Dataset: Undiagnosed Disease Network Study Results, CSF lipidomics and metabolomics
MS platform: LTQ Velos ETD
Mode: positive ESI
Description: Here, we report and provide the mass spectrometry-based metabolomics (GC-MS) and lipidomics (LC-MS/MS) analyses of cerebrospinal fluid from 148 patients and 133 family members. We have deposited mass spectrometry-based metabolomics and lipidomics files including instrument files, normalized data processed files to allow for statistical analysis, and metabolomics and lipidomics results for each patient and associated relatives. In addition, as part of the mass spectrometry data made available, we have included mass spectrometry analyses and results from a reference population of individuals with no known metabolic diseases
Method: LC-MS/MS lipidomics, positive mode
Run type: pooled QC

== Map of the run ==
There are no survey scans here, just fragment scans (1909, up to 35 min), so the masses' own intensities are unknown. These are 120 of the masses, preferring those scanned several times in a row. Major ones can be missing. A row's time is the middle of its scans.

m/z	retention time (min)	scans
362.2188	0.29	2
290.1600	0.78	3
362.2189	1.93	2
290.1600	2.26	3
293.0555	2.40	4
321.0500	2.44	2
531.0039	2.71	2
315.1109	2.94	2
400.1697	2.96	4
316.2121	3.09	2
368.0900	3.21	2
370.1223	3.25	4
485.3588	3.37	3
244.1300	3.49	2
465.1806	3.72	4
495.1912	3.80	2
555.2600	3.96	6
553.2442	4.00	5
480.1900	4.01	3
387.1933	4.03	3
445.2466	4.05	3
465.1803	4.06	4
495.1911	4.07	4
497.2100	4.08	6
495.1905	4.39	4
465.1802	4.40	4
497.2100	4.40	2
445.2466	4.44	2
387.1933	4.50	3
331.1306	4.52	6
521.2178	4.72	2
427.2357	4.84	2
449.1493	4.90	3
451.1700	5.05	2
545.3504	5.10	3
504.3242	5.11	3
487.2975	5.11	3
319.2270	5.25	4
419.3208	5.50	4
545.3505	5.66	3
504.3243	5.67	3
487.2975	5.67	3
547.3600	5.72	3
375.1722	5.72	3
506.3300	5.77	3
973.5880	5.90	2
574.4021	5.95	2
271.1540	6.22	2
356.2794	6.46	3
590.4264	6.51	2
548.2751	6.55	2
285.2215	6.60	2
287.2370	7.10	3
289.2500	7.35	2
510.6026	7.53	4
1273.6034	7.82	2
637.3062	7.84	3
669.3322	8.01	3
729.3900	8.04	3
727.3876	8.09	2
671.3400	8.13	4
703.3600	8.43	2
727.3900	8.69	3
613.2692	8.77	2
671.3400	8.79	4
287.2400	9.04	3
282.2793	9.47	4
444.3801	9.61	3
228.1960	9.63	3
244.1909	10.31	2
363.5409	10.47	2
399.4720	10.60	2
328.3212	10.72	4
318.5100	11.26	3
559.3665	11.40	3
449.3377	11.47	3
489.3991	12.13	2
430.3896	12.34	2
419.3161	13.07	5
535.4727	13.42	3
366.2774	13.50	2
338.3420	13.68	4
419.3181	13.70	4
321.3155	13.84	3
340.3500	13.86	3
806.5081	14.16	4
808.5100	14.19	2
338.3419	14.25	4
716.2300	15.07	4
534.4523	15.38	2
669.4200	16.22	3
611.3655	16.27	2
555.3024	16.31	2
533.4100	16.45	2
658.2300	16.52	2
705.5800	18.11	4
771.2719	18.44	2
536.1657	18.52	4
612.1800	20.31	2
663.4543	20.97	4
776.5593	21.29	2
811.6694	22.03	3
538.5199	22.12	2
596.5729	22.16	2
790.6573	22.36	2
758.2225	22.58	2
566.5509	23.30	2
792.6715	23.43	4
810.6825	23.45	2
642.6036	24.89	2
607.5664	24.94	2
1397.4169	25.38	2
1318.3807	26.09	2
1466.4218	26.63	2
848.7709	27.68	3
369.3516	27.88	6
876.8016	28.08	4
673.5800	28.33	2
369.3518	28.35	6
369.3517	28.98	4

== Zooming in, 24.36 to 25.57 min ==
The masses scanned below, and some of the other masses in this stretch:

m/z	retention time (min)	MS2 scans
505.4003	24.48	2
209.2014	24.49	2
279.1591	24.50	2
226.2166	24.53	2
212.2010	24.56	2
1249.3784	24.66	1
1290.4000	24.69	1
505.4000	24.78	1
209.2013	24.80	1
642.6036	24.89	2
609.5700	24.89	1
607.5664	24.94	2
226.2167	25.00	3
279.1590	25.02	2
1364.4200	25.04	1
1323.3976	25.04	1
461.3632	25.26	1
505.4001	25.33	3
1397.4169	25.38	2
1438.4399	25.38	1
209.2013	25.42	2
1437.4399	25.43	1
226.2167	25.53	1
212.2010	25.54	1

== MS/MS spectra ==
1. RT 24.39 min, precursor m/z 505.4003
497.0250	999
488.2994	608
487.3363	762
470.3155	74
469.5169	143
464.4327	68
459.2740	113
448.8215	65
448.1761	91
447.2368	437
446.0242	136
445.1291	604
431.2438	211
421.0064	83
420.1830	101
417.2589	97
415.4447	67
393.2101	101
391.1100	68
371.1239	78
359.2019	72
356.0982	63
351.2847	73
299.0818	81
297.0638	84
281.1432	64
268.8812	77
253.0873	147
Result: Ion formula probably C30H53N2O4+. A better scan would help confirm this.

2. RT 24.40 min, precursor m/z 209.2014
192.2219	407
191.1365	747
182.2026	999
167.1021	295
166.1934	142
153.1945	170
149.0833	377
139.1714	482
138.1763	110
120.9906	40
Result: Composition C13H25N2+; not identified further. A better scan would help confirm this.

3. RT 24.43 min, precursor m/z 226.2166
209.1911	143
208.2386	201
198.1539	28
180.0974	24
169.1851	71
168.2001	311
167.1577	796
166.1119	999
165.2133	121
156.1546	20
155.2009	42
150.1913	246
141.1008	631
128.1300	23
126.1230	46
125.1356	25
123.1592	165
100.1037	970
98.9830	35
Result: Ion formula probably C14H28NO+. A better scan would help confirm this.

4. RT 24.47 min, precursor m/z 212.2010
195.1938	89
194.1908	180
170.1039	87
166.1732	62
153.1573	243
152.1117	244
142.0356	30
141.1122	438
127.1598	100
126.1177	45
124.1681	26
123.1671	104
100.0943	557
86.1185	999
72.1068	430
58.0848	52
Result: Ion formula probably C13H26NO+. Some main peaks are unassigned, so the spectrum may be mixed.

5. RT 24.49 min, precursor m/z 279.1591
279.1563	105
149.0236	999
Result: [M+H]+ of C16H22O4; a weak lead is Dibutyl phthalate, CCCCOC(=O)c1ccccc1C(=O)OCCCC or something close to it. Class: Benzene and substituted derivatives.
Peak formulas, by exact mass: 149.0236: C8H5O3+ | 279.1563: C16H23O4+ (precursor)

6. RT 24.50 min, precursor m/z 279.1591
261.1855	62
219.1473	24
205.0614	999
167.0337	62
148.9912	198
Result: Composition C16H23O4+; not identified further. A better scan would help confirm this. Some main peaks are unassigned, so the spectrum may be mixed.

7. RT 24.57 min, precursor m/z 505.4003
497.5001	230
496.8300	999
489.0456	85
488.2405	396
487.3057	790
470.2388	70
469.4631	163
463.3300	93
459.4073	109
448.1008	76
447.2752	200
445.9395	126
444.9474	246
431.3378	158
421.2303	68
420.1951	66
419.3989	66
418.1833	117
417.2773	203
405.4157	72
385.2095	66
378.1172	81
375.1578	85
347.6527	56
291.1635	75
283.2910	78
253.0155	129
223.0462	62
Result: Ion formula probably C30H53N2O4+. A better scan would help confirm this.

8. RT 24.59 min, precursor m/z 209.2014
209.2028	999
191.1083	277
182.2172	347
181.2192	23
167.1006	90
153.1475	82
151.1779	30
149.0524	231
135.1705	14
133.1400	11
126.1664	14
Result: Composition C13H25N2+; not identified further. A better scan would help confirm this.

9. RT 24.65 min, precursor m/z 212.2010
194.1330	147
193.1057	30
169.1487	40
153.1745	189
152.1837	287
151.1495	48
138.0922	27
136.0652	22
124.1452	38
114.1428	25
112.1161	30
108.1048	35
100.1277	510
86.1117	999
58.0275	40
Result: Ion formula probably C13H26NO+. A better scan would help confirm this. Some main peaks are unassigned, so the spectrum may be mixed.

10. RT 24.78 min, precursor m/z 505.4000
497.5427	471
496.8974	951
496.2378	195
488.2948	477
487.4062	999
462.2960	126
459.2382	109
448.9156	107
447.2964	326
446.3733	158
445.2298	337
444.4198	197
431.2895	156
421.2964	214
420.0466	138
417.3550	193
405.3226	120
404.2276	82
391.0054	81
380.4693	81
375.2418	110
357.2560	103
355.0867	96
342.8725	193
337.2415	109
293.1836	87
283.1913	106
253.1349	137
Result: Ion formula probably C30H53N2O4+. A better scan would help confirm this.

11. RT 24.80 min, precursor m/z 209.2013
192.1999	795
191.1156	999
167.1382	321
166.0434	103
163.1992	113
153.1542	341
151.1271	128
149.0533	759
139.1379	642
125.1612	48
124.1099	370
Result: Ion formula probably C13H25N2+. A better scan would help confirm this.

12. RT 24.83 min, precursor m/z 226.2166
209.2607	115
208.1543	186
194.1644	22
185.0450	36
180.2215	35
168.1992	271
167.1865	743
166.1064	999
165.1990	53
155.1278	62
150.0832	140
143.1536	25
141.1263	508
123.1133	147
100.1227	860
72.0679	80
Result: Ion formula probably C14H28NO+. A better scan would help confirm this.

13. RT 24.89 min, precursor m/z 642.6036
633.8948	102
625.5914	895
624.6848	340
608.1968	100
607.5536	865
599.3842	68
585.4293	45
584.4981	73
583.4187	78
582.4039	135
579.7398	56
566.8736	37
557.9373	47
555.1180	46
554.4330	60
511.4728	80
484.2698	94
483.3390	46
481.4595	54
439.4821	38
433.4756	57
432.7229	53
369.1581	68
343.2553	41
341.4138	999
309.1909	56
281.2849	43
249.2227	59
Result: Ion formula probably C39H80NO5+.

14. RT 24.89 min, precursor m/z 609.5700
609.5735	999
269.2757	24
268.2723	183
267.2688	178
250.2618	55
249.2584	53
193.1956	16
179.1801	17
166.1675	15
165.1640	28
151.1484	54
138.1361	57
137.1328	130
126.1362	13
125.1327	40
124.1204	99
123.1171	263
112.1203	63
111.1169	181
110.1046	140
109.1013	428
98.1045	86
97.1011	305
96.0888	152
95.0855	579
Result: Fragments with one fitting formula: 151.1484 C11H19+, 137.1328 C10H17+, 125.1327 C9H17+, 123.1171 C9H15+, 111.1169 C8H15+, 109.1013 C8H13+, 97.1011 C7H13+, 95.0855 C7H11+.

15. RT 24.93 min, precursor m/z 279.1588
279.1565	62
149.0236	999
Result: Likely formula C16H22O4 ([M+H]+, ion C16H23O4+). Class: Benzene and substituted derivatives.
Candidates for C16H22O4 [M+H]+, with the chance of each: Diisobutyl phthalate, CC(C)COC(=O)c1ccccc1C(=O)OCC(C)C (21%) | Dibutyl phthalate, CCCCOC(=O)c1ccccc1C(=O)OCCCC (5%) | Octyl hydrogen phthalate, CCCCCCCCOC(=O)c1ccccc1C(=O)O (5%) | none of these (69%)
Peak formulas, by exact mass: 149.0236: C8H5O3+ | 279.1565: C16H23O4+ (precursor)

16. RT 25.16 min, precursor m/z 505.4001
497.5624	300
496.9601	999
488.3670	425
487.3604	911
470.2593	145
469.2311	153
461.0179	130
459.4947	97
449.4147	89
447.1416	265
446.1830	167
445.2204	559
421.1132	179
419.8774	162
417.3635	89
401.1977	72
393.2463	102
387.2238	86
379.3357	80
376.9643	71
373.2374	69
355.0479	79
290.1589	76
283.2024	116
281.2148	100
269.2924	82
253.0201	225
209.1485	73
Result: Ion formula probably C30H53N2O4+. A better scan would help confirm this.

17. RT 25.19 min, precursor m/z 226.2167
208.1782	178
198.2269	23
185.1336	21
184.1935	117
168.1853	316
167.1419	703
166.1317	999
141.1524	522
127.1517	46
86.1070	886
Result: Ion formula probably C14H28NO+. A better scan would help confirm this.

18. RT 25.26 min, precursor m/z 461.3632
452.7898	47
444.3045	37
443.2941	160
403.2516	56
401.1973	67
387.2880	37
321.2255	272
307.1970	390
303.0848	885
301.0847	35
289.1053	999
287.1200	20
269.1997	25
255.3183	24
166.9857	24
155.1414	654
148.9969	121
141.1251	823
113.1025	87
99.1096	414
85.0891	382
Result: Composition C29H49O4+; not identified further. A better scan would help confirm this. Some main peaks are unassigned, so the spectrum may be mixed.

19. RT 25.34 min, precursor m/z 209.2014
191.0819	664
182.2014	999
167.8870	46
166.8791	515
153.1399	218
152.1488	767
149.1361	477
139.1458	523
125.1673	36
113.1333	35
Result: Composition C13H25N2+; not identified further. A better scan would help confirm this.

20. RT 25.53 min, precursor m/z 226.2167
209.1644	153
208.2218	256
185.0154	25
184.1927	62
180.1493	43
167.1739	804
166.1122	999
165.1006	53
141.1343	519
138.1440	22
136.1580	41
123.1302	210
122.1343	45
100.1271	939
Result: Ion formula probably C14H28NO+. A better scan would help confirm this.

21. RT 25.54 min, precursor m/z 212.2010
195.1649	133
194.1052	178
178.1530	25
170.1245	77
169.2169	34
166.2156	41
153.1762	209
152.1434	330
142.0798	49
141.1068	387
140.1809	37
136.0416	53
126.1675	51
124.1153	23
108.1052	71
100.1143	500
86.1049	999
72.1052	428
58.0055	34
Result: Ion formula probably C13H26NO+. Some main peaks are unassigned, so the spectrum may be mixed.

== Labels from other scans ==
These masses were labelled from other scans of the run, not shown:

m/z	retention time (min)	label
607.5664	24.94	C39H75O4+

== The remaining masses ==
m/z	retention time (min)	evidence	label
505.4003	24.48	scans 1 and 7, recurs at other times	tentatively C30H53N2O4+ (perhaps background, or a peak's tail)
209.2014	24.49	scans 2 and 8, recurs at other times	probably C13H25N2+ (perhaps background, or a peak's tail)
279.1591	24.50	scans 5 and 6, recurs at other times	tentatively Dibutyl phthalate or an isomer, C16H22O4 [M+H]+, usually a lab contaminant (perhaps background, or a peak's tail)
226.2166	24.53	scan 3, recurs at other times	tentatively C14H28NO+ (perhaps background, or a peak's tail)
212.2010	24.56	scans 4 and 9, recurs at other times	tentatively C13H26NO+ (the spectrum may be mixed) (perhaps background, or a peak's tail)
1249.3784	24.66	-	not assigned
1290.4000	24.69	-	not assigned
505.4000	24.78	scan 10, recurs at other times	tentatively C30H53N2O4+ (perhaps background, or a peak's tail)
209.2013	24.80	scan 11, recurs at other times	tentatively C13H25N2+ (perhaps background, or a peak's tail)
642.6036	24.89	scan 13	tentatively C39H80NO5+
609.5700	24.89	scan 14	not assigned
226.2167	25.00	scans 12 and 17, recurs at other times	tentatively C14H28NO+ (perhaps background, or a peak's tail)
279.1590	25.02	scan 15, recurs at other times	probably C16H22O4 [M+H]+ (perhaps background, or a peak's tail)
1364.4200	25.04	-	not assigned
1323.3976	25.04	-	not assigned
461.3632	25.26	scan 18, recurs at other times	probably C29H49O4+ (the spectrum may be mixed) (perhaps background, or a peak's tail)
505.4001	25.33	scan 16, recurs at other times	tentatively C30H53N2O4+ (perhaps background, or a peak's tail)
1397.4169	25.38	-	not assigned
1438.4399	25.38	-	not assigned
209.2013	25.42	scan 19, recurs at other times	probably C13H25N2+ (perhaps background, or a peak's tail)
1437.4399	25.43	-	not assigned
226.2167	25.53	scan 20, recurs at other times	tentatively C14H28NO+ (perhaps background, or a peak's tail)
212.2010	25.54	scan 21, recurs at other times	tentatively C13H26NO+ (the spectrum may be mixed) (perhaps background, or a peak's tail)